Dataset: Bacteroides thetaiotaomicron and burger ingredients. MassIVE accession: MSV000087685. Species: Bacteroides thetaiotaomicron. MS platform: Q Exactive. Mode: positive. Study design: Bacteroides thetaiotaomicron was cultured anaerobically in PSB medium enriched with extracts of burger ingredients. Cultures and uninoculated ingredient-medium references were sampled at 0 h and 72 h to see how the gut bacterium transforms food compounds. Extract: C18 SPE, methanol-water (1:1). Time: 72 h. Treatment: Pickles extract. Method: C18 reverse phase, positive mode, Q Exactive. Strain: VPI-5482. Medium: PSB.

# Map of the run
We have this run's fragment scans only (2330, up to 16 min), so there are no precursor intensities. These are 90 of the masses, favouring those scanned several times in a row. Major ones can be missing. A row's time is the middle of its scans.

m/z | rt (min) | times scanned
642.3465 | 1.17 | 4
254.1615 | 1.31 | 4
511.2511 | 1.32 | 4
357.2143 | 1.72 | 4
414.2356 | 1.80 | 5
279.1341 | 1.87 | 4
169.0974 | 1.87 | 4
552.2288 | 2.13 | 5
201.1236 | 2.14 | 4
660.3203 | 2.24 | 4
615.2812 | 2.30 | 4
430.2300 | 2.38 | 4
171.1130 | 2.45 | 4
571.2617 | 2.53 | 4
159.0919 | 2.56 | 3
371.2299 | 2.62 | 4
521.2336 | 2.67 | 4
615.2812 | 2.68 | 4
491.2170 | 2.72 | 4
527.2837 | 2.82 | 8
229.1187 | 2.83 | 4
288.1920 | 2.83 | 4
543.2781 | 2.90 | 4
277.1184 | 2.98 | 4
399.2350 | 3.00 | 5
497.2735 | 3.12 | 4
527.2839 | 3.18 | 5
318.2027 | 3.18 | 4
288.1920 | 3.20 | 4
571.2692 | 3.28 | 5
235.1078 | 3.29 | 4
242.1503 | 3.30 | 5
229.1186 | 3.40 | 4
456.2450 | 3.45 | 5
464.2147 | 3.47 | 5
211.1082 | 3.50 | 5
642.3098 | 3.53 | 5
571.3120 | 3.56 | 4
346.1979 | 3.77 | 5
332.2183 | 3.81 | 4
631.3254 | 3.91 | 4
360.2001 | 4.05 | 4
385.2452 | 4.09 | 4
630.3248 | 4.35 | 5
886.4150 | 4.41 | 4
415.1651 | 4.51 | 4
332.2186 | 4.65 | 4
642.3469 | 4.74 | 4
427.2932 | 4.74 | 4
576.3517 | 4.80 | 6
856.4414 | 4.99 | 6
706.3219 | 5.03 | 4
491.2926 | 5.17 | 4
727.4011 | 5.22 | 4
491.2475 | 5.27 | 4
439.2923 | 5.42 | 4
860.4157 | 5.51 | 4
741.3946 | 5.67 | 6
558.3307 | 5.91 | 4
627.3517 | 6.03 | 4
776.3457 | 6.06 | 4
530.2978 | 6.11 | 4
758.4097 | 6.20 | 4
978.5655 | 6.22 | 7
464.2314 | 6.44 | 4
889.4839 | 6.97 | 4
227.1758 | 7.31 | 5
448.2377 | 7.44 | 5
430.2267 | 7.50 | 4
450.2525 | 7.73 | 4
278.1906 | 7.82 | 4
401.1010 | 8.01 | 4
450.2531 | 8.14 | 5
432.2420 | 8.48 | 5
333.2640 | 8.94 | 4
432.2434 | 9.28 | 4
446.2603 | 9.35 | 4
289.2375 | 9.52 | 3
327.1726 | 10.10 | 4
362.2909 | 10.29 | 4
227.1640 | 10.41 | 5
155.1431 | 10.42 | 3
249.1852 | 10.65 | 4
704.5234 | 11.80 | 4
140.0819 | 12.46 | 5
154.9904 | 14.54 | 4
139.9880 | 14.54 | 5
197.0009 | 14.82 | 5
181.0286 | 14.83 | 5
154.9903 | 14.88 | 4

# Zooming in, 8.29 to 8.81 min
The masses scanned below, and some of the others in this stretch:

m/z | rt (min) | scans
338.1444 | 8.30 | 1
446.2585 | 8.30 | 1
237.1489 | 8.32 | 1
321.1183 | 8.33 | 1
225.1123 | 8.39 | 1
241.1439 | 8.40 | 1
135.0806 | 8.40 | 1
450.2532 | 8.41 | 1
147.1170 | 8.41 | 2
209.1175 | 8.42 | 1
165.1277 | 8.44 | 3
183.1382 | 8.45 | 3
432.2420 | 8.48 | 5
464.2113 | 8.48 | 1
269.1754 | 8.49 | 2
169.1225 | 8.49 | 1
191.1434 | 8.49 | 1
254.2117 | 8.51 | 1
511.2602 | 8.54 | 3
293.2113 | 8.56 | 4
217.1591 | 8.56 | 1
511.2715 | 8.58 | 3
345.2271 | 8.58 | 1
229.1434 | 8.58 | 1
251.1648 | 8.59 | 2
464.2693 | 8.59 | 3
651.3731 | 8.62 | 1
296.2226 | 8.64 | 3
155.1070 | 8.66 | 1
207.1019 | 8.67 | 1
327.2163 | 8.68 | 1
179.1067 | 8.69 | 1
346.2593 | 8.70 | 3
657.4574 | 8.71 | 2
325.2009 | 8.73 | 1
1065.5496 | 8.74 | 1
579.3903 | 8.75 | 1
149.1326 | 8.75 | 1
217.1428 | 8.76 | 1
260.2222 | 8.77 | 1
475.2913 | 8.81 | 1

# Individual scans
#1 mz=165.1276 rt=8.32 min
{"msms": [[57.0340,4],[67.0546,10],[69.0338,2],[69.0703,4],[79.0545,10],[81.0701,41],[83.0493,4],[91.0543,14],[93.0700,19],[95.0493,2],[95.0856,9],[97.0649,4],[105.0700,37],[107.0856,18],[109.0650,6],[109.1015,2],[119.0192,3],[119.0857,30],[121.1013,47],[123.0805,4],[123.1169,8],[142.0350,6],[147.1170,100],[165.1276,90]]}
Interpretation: The ion is C11H17O+. Class: Organooxygen compounds.
Peaks: 57.0340 C3H5O+ | 67.0546 C5H7+ | 79.0545 C6H7+ | 81.0701 C6H9+ | 83.0493 C5H7O+ | 91.0543 C7H7+ | 93.0700 C7H9+ | 95.0856 C7H11+ | 97.0649 C6H9O+ | 105.0700 C8H9+ | 107.0856 C8H11+ | 109.0650 C7H9O+ | 119.0857 C9H11+ | 121.1013 C9H13+ | 123.1169 C9H15+ | 147.1170 C11H15+ | 165.1276 C11H17O+ precursor

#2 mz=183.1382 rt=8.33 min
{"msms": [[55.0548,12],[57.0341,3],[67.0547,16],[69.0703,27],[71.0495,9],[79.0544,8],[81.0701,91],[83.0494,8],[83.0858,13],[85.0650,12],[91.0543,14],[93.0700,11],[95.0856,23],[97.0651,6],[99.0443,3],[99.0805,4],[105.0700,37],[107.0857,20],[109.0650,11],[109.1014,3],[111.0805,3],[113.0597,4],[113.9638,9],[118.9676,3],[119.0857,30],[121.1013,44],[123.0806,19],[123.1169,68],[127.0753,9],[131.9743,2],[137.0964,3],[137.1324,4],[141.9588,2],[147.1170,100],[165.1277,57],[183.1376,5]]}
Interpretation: The ion is C11H19O2+.
Peaks: 55.0548 C4H7+ | 67.0547 C5H7+ | 69.0703 C5H9+ | 71.0495 C4H7O+ | 79.0544 C6H7+ | 81.0701 C6H9+ | 83.0494 C5H7O+ | 83.0858 C6H11+ | 85.0650 C5H9O+ | 91.0543 C7H7+ | 93.0700 C7H9+ | 95.0856 C7H11+ | 97.0651 C6H9O+ | 105.0700 C8H9+ | 107.0857 C8H11+ | 109.0650 C7H9O+ | 119.0857 C9H11+ | 121.1013 C9H13+ | 123.0806 C8H11O+ | 123.1169 C9H15+ | 127.0753 C7H11O2+ | 137.1324 C10H17+ | 147.1170 C11H15+ | 165.1277 C11H17O+ | 183.1376 C11H19O2+ precursor

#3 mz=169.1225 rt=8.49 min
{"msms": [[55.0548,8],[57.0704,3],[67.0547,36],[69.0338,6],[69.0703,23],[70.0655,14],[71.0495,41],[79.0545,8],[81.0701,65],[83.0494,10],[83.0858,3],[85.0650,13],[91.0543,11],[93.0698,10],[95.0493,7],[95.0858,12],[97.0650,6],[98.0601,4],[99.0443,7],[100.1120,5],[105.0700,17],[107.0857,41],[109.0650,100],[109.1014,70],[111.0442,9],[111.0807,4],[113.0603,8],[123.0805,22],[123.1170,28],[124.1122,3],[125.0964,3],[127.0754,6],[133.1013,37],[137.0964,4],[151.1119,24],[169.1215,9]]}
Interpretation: Neutral formula C10H18O3 ([M+H-H2O]+); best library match 3-hydroxy-4-decenoic acid, SMILES CCCCCC=CC(O)CC(=O)O. No standard was run, so an isomer is possible.
Peaks: 55.0548 C4H7+ | 57.0704 C4H9+ (piece *CCCC) | 67.0547 C5H7+ | 69.0338 C4H5O+ | 69.0703 C5H9+ | 71.0495 C4H7O+ | 79.0545 C6H7+ | 81.0701 C6H9+ | 83.0494 C5H7O+ | 83.0858 C6H11+ | 85.0650 C5H9O+ | 91.0543 C7H7+ | 93.0698 C7H9+ | 95.0493 C6H7O+ | 95.0858 C7H11+ | 97.0650 C6H9O+ | 99.0443 C5H7O2+ | 105.0700 C8H9+ | 107.0857 C8H11+ | 109.0650 C7H9O+ | 109.1014 C8H13+ | 111.0442 C6H7O2+ | 111.0807 C7H11O+ | 113.0603 C6H9O2+ | 123.0805 C8H11O+ | 123.1170 C9H15+ | 125.0964 C8H13O+ | 127.0754 C7H11O2+ | 133.1013 C10H13+ | 151.1119 C10H15O+ | 169.1215 C10H17O2+ precursor

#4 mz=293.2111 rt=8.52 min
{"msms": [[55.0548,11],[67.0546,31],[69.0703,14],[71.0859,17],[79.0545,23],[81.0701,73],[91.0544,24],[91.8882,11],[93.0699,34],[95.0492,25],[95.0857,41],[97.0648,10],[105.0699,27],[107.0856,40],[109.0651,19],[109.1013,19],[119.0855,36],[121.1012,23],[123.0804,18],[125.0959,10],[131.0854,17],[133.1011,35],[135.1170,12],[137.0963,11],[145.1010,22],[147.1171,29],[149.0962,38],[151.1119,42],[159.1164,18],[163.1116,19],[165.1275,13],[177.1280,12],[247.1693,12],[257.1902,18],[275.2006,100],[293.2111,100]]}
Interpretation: The ion is C18H29O3+. Class: Fatty Acyls.
Peaks: 55.0548 C4H7+ | 67.0546 C5H7+ | 69.0703 C5H9+ | 71.0859 C5H11+ | 79.0545 C6H7+ | 81.0701 C6H9+ | 91.0544 C7H7+ | 93.0699 C7H9+ | 95.0492 C6H7O+ | 95.0857 C7H11+ | 97.0648 C6H9O+ | 105.0699 C8H9+ | 107.0856 C8H11+ | 109.0651 C7H9O+ | 109.1013 C8H13+ | 119.0855 C9H11+ | 121.1012 C9H13+ | 123.0804 C8H11O+ | 125.0959 C8H13O+ | 131.0854 C10H11+ | 133.1011 C10H13+ | 135.1170 C10H15+ | 137.0963 C9H13O+ | 145.1010 C11H13+ | 147.1171 C11H15+ | 149.0962 C10H13O+ | 151.1119 C10H15O+ | 159.1164 C12H15+ | 163.1116 C11H15O+ | 165.1275 C11H17O+ | 177.1280 C12H17O+ | 247.1693 C16H23O2+ | 257.1902 C18H25O+ | 275.2006 C18H27O2+ | 293.2111 C18H29O3+ precursor

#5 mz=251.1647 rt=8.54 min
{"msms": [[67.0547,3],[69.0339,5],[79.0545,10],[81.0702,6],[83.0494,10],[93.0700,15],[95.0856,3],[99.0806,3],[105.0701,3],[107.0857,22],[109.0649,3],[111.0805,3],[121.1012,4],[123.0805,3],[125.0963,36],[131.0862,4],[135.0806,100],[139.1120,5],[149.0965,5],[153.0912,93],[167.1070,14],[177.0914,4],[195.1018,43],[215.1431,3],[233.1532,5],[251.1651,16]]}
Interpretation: Ion C15H23O3+, likely [M+H]+ of C15H22O3; structure open.
Peaks: 69.0339 C4H5O+ | 79.0545 C6H7+ | 81.0702 C6H9+ | 83.0494 C5H7O+ | 93.0700 C7H9+ | 107.0857 C8H11+ | 121.1012 C9H13+ | 125.0963 C8H13O+ | 135.0806 C9H11O+ | 139.1120 C9H15O+ | 149.0965 C10H13O+ | 153.0912 C9H13O2+ | 167.1070 C10H15O2+ | 195.1018 C11H15O3+ | 233.1532 C15H21O2+ | 251.1651 C15H23O3+ precursor
Candidates for C15H22O3 [M+H]+, with the chance of each: CC(C)=CC(=O)CC(C)C1CC2OOC1C=C2C 19% | not listed 81%

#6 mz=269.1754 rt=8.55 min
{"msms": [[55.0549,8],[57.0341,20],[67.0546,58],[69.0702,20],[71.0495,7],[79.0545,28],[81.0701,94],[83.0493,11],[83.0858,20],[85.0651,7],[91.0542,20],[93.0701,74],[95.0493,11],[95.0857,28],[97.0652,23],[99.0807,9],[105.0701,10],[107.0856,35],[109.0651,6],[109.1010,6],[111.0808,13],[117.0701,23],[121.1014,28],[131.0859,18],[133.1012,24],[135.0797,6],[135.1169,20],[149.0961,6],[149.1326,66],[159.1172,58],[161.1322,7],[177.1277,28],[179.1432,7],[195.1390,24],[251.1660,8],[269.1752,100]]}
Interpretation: The ion is C15H25O4+.
Peaks: 55.0549 C4H7+ | 57.0341 C3H5O+ | 67.0546 C5H7+ | 69.0702 C5H9+ | 71.0495 C4H7O+ | 79.0545 C6H7+ | 81.0701 C6H9+ | 83.0493 C5H7O+ | 83.0858 C6H11+ | 85.0651 C5H9O+ | 91.0542 C7H7+ | 93.0701 C7H9+ | 95.0493 C6H7O+ | 95.0857 C7H11+ | 97.0652 C6H9O+ | 99.0807 C6H11O+ | 105.0701 C8H9+ | 107.0856 C8H11+ | 109.0651 C7H9O+ | 109.1010 C8H13+ | 111.0808 C7H11O+ | 117.0701 C9H9+ | 121.1014 C9H13+ | 131.0859 C10H11+ | 133.1012 C10H13+ | 135.0797 C9H11O+ | 135.1169 C10H15+ | 149.0961 C10H13O+ | 149.1326 C11H17+ | 159.1172 C12H15+ | 161.1322 C12H17+ | 177.1277 C12H17O+ | 179.1432 C12H19O+ | 195.1390 C12H19O2+ | 269.1752 C15H25O4+ precursor

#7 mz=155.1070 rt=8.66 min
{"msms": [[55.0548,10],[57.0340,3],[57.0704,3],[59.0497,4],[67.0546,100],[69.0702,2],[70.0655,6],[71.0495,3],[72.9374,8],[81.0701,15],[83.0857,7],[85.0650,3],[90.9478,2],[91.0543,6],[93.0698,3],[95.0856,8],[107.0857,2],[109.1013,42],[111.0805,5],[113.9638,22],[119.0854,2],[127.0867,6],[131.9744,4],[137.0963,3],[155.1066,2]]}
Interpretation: The ion is C9H15O2+.
Peaks: 55.0548 C4H7+ | 59.0497 C3H7O+ | 67.0546 C5H7+ | 81.0701 C6H9+ | 83.0857 C6H11+ | 91.0543 C7H7+ | 95.0856 C7H11+ | 109.1013 C8H13+ | 111.0805 C7H11O+ | 155.1066 C9H15O2+ precursor

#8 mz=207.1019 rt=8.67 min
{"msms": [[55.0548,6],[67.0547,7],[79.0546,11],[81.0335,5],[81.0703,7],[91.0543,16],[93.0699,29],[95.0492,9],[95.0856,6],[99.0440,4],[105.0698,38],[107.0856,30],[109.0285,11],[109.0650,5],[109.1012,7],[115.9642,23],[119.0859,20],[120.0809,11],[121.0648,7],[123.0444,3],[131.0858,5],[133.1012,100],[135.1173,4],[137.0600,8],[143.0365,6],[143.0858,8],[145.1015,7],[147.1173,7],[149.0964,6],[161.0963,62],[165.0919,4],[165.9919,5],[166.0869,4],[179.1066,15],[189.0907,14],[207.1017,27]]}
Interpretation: Best formula C12H14O3 as [M+H]+; not identified further.
Peaks: 55.0548 C4H7+ | 67.0547 C5H7+ | 79.0546 C6H7+ | 81.0335 C5H5O+ | 81.0703 C6H9+ | 91.0543 C7H7+ | 93.0699 C7H9+ | 95.0492 C6H7O+ | 95.0856 C7H11+ | 105.0698 C8H9+ | 107.0856 C8H11+ | 109.0285 C6H5O2+ | 109.0650 C7H9O+ | 109.1012 C8H13+ | 119.0859 C9H11+ | 121.0648 C8H9O+ | 131.0858 C10H11+ | 133.1012 C10H13+ | 135.1173 C10H15+ | 137.0600 C8H9O2+ | 143.0858 C11H11+ | 145.1015 C11H13+ | 149.0964 C10H13O+ | 161.0963 C11H13O+ | 165.0919 C10H13O2+ | 179.1066 C11H15O2+ | 189.0907 C12H13O2+ | 207.1017 C12H15O3+ precursor

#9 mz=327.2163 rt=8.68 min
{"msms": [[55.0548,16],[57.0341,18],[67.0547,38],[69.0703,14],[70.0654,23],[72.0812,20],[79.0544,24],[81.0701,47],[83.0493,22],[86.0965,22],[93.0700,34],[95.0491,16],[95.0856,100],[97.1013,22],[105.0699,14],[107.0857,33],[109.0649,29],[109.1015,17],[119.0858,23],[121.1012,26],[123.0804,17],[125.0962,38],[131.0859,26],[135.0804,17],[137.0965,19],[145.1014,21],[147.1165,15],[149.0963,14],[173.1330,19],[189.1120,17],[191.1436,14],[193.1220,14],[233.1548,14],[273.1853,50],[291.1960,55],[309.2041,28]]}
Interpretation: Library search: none. No confident formula. Precursor loses 2 H2O to 291.1960, 3 H2O to 273.1853. Low-mass fragments fit 173.1330 C13H17+, 149.0963 C10H13O+, 147.1165 C11H15+, 145.1014 C11H13+, 137.0965 C9H13O+, 135.0804 C9H11O+, 131.0859 C10H11+, 125.0962 C8H13O+, 123.0804 C8H11O+, 121.1012 C9H13+, 119.0858 C9H11+, 109.1015 C8H13+, 109.0649 C7H9O+, 107.0857 C8H11+, 105.0699 C8H9+, 97.1013 C7H13+, 95.0856 C7H11+, 95.0491 C6H7O+, 93.0700 C7H9+, 86.0965 C5H12N+, 83.0493 C5H7O+, 81.0701 C6H9+, 79.0544 C6H7+, 72.0812 C4H10N+, 70.0654 C4H8N+, 69.0703 C5H9+, 67.0547 C5H7+, 57.0341 C3H5O+, 55.0548 C4H7+. Commonly read as 86.0965 (leucine or isoleucine immonium), 70.0654 (proline immonium), though other structures fit.

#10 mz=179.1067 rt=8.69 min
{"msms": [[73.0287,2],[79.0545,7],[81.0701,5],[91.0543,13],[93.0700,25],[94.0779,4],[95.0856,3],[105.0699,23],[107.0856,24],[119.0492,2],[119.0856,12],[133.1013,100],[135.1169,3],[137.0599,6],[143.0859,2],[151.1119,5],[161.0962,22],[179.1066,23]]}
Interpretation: Ion C11H15O2+, likely [M+H]+ of C11H14O2; structure open.
Peaks: 79.0545 C6H7+ | 81.0701 C6H9+ | 91.0543 C7H7+ | 93.0700 C7H9+ | 105.0699 C8H9+ | 107.0856 C8H11+ | 119.0856 C9H11+ | 133.1013 C10H13+ | 137.0599 C8H9O2+ | 151.1119 C10H15O+ | 161.0962 C11H13O+ | 179.1066 C11H15O2+ precursor
Candidates, with the chance of each: Loliolide, CC1(C)CC(O)CC2(C)OC(=O)C=C12 as [M+H-H2O]+ 19% | 4a,7-dimethyl-6,8a-dihydro-5H-chromen-2-one, CC1=CC2OC(=O)C=CC2(C)CC1 as [M+H]+ 4% | not listed 77%

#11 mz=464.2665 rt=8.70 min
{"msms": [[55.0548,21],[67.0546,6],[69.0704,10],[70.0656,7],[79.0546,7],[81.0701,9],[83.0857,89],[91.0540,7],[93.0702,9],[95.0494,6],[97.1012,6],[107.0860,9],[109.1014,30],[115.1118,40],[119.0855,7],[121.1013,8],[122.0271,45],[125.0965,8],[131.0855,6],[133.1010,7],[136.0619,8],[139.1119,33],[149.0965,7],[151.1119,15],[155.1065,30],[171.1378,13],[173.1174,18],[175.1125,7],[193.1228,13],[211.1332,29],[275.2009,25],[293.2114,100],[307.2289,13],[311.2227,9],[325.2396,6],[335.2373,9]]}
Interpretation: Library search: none. No confident formula. Low-mass fragments fit 173.1174 C9H17O3+, 155.1065 C9H15O2+, 151.1119 C10H15O+, 149.0965 C10H13O+, 139.1119 C9H15O+, 136.0619 C5H6N5+, 133.1010 C10H13+, 131.0855 C10H11+, 125.0965 C8H13O+, 121.1013 C9H13+, 119.0855 C9H11+, 115.1118 C7H15O+, 109.1014 C8H13+, 107.0860 C8H11+, 97.1012 C7H13+, 95.0494 C6H7O+, 93.0702 C7H9+, 91.0540 C7H7+, 83.0857 C6H11+, 81.0701 C6H9+, 79.0546 C6H7+, 70.0656 C4H8N+, 69.0704 C5H9+, 67.0546 C5H7+, 55.0548 C4H7+.

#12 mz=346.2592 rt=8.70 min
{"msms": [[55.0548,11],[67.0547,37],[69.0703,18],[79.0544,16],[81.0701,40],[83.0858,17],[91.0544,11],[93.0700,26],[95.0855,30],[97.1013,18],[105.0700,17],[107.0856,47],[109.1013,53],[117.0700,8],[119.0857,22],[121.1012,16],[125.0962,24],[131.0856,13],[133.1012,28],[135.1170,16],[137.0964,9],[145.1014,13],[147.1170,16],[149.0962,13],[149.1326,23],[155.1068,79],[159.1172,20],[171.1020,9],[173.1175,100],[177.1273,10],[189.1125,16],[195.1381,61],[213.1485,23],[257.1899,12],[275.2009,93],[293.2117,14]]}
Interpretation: Ion C18H36NO5+, likely [M+NH4]+ of C18H32O5; structure open. Class: Fatty Acyls.
Peaks: 55.0548 C4H7+ | 67.0547 C5H7+ | 69.0703 C5H9+ | 79.0544 C6H7+ | 81.0701 C6H9+ | 83.0858 C6H11+ | 91.0544 C7H7+ | 93.0700 C7H9+ | 95.0855 C7H11+ | 97.1013 C7H13+ | 105.0700 C8H9+ | 107.0856 C8H11+ | 109.1013 C8H13+ | 117.0700 C9H9+ | 119.0857 C9H11+ | 121.1012 C9H13+ | 125.0962 C8H13O+ | 131.0856 C10H11+ | 133.1012 C10H13+ | 135.1170 C10H15+ | 137.0964 C9H13O+ | 145.1014 C11H13+ | 147.1170 C11H15+ | 149.0962 C10H13O+ | 149.1326 C11H17+ | 155.1068 C9H15O2+ | 159.1172 C12H15+ | 171.1020 C9H15O3+ | 173.1175 C9H17O3+ | 177.1273 C12H17O+ | 189.1125 C9H17O4+ | 213.1485 C12H21O3+ | 257.1899 C18H25O+ | 275.2009 C18H27O2+ | 293.2117 C18H29O3+

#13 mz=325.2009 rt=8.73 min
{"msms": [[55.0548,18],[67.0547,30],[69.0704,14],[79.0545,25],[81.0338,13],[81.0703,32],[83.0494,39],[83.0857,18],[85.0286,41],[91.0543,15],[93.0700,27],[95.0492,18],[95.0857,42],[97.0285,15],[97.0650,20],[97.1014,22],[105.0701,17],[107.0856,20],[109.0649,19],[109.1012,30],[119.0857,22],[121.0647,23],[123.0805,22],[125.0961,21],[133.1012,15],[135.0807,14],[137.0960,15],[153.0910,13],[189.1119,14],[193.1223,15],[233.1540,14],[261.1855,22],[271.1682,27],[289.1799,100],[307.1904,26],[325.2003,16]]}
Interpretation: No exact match. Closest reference: FA 18:2;O3 ([M+H-2H2O]+ 293.2111), shifted by +31.9898 (+O2). That gives C18H29O5+. The scaffold is a hypothesis.
Peaks: 55.0548 C4H7+ | 67.0547 C5H7+ | 69.0704 C5H9+ | 79.0545 C6H7+ | 81.0703 C6H9+ | 83.0857 C6H11+ | 91.0543 C7H7+ | 93.0700 C7H9+ | 95.0492 C6H7O+ | 95.0857 C7H11+ | 97.0650 C6H9O+ | 97.1014 C7H13+ | 105.0701 C8H9+ | 107.0856 C8H11+ | 109.0649 C7H9O+ | 109.1012 C8H13+ | 119.0857 C9H11+ | 121.0647 C8H9O+ | 123.0805 C8H11O+ | 125.0961 C8H13O+ | 133.1012 C10H13+ | 135.0807 C9H11O+ | 137.0960 C9H13O+ | 153.0910 C9H13O2+ | 189.1119 C9H17O4+ | 193.1223 C12H17O2+ | 261.1855 C17H25O2+ | 289.1799 C18H25O3+ | 307.1904 C18H27O4+ | 325.2003 C18H29O5+ precursor

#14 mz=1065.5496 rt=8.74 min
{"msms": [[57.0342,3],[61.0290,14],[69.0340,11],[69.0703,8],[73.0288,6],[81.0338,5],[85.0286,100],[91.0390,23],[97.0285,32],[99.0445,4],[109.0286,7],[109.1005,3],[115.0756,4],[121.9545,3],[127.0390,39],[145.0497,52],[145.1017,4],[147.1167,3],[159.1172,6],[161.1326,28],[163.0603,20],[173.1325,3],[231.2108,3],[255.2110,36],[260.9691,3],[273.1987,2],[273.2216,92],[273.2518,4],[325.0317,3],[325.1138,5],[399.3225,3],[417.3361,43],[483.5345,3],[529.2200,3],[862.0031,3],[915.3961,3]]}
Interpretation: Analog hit: Shatavarin I | CC(CCC1(O)OC2CC3C4CCC5CC(OC6OC(CO)C(OC7OC(C)C(O)C(O)C7O)C(O)C6OC6OC(CO)C(O)C(O)C6O)CCC5(C)C4CCC3(C)C2C1C)COC1OC(CO)C(O)C(O)C1O | [M+H]+ | delta -2.0157 | -H2. So [M+H]+ of C51H84O23. The formula is firmer than the structure.
Peaks: 73.0288 C3H5O2+ | 81.0338 C5H5O+ | 85.0286 C4H5O2+ | 91.0390 C3H7O3+ | 97.0285 C5H5O2+ | 99.0445 C5H7O2+ | 109.0286 C6H5O2+ | 109.1005 C8H13+ | 115.0756 C6H11O2+ | 127.0390 C6H7O3+ | 145.0497 C6H9O4+ | 145.1017 C11H13+ | 147.1167 C11H15+ | 159.1172 C12H15+ | 161.1326 C12H17+ | 163.0603 C6H11O5+ | 173.1325 C13H17+ | 231.2108 C17H27+ | 255.2110 C19H27+ | 273.2216 C19H29O+ | 417.3361 C27H45O3+

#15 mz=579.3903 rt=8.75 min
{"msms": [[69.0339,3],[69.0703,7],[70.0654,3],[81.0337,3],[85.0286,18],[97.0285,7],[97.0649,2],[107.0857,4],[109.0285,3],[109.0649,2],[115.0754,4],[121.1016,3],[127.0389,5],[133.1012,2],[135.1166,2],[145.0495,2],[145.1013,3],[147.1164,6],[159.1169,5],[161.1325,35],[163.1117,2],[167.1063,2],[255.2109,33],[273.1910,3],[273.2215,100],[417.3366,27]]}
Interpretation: Tentative: Timosaponin a1 (C33H54O8, [M+H]+), CC1CCC2(OC1)OC1CC3C4CCC5CC(OC6OC(CO)C(O)C(O)C6O)CCC5(C)C4CCC3(C)C1C2C, or a close isomer. Class: Lipids and lipid-like molecules / Steroids and steroid derivatives.
Peaks: 69.0703 C5H9+ | 85.0286 C4H5O2+ | 97.0285 C5H5O2+ | 107.0857 C8H11+ | 115.0754 C6H11O2+ | 121.1016 C9H13+ | 127.0389 C6H7O3+ | 133.1012 C10H13+ | 145.0495 C6H9O4+ | 145.1013 C11H13+ | 147.1164 C11H15+ | 159.1169 C12H15+ | 161.1325 C12H17+ | 255.2109 C19H27+ | 273.2215 C19H29O+

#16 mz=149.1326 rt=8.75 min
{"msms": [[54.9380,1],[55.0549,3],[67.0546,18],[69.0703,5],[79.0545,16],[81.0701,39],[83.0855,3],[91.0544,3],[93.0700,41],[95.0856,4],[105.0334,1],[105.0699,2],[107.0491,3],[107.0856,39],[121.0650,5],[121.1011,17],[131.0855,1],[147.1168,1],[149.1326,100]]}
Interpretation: The ion is C11H17+.
Peaks: 55.0549 C4H7+ | 67.0546 C5H7+ | 69.0703 C5H9+ | 79.0545 C6H7+ | 81.0701 C6H9+ | 83.0855 C6H11+ | 91.0544 C7H7+ | 93.0700 C7H9+ | 95.0856 C7H11+ | 105.0699 C8H9+ | 107.0856 C8H11+ | 121.1011 C9H13+ | 149.1326 C11H17+ precursor

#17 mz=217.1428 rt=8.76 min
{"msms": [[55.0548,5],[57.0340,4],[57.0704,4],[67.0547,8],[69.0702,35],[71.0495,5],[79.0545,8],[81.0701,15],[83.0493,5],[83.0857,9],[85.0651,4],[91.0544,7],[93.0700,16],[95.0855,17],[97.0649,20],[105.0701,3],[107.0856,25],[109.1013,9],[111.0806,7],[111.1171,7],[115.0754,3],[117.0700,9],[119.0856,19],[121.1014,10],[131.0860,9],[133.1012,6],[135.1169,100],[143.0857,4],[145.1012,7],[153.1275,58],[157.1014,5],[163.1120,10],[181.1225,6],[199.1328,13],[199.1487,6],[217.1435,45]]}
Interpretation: [M+H]+ of C11H20O4, probably Undecanedioic acid, O=C(O)CCCCCCCCCC(=O)O.
Peaks: 55.0548 C4H7+ | 67.0547 C5H7+ | 69.0702 C5H9+ | 71.0495 C4H7O+ | 79.0545 C6H7+ | 81.0701 C6H9+ | 83.0493 C5H7O+ | 83.0857 C6H11+ | 85.0651 C5H9O+ | 91.0544 C7H7+ | 93.0700 C7H9+ | 95.0855 C7H11+ | 97.0649 C6H9O+ | 107.0856 C8H11+ | 109.1013 C8H13+ | 111.0806 C7H11O+ | 111.1171 C8H15+ | 117.0700 C9H9+ | 119.0856 C9H11+ | 121.1014 C9H13+ | 131.0860 C10H11+ | 133.1012 C10H13+ | 135.1169 C10H15+ | 145.1012 C11H13+ | 153.1275 C10H17O+ | 163.1120 C11H15O+ | 181.1225 C11H17O2+ | 199.1328 C11H19O3+ | 217.1435 C11H21O4+ precursor
Candidates for C11H20O4 [M+H]+, with the chance of each: Undecanedioic acid, O=C(O)CCCCCCCCCC(=O)O 85% | not listed 15%

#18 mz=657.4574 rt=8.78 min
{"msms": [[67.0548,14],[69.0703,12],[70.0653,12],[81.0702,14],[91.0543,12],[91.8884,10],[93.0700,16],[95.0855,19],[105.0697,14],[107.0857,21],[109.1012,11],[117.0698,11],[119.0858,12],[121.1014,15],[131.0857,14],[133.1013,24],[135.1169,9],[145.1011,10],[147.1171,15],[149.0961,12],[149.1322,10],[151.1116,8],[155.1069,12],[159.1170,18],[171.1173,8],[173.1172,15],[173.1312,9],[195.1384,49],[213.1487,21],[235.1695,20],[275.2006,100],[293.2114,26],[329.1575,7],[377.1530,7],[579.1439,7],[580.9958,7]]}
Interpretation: Elutes with scan 12, and together they fit one molecule, C18H32O5, as [M+NH4]+ there and [2M+H]+ here. Going by this scan only: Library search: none. No confident formula. Low-mass fragments fit 173.1172 C9H17O3+, 171.1173 C13H15+, 159.1170 C12H15+, 155.1069 C9H15O2+, 151.1116 C10H15O+, 149.1322 C11H17+, 149.0961 C10H13O+, 147.1171 C11H15+, 145.1011 C11H13+, 135.1169 C10H15+, 133.1013 C10H13+, 131.0857 C10H11+, 121.1014 C9H13+, 119.0858 C9H11+, 117.0698 C9H9+, 109.1012 C8H13+, 107.0857 C8H11+, 105.0697 C8H9+, 95.0855 C7H11+, 93.0700 C7H9+, 91.0543 C7H7+, 81.0702 C6H9+, 70.0653 C4H8N+, 69.0703 C5H9+, 67.0548 C5H7+.

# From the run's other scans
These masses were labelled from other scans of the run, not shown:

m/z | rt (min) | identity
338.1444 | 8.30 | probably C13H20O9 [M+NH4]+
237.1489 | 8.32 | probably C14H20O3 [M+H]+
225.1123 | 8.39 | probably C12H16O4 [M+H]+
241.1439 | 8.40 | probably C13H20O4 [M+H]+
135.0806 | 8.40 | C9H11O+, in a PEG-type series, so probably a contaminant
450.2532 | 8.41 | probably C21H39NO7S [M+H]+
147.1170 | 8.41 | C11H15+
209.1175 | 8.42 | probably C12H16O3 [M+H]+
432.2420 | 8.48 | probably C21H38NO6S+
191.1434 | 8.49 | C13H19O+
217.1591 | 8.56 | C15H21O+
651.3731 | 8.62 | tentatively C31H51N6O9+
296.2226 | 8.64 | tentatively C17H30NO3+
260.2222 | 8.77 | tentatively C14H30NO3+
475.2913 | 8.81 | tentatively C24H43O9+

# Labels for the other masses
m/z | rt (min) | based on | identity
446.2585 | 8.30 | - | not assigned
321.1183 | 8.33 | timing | probably [M+H]+ of the molecule that gives 338.1444 (C13H20O9)
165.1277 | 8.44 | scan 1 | C11H17O+
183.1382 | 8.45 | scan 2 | C11H19O2+
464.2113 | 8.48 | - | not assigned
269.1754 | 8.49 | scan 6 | C15H25O4+
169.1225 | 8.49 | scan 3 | putatively 3-hydroxy-4-decenoic acid, C10H18O3 [M+H-H2O]+
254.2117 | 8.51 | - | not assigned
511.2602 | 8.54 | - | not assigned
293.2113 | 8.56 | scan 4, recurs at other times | C18H29O3+ (perhaps background, or a peak's tail)
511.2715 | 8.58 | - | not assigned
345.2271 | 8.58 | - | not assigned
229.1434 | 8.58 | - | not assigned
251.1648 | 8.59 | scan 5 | probably C15H22O3 [M+H]+
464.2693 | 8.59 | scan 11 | not assigned
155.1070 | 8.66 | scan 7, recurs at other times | C9H15O2+ (perhaps background, or a peak's tail)
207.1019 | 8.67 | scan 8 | probably C12H14O3 [M+H]+
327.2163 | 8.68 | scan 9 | not assigned
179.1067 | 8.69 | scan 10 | probably C11H14O2 [M+H]+, in a PEG-type series, so probably a contaminant
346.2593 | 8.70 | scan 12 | probably C18H32O5 [M+NH4]+
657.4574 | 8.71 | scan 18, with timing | probably [2M+H]+ of the molecule that gives 346.2593 (C18H32O5)
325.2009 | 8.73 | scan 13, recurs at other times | C18H29O5+ (perhaps background, or a peak's tail)
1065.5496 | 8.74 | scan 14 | probably C51H84O23 [M+H]+
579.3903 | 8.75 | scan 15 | tentatively Timosaponin a1 or an isomer, C33H54O8 [M+H]+
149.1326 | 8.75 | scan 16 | C11H17+
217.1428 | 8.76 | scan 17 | likely Undecanedioic acid, C11H20O4 [M+H]+

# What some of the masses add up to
- At 8.30 min, 2 masses probably come from one molecule, C13H20O9: 338.1444 [M+NH4]+ and 321.1183 [M+H]+.
- At 8.70 min, 2 masses probably come from one molecule, C18H32O5: 346.2593 [M+NH4]+ and 657.4574 [2M+H]+.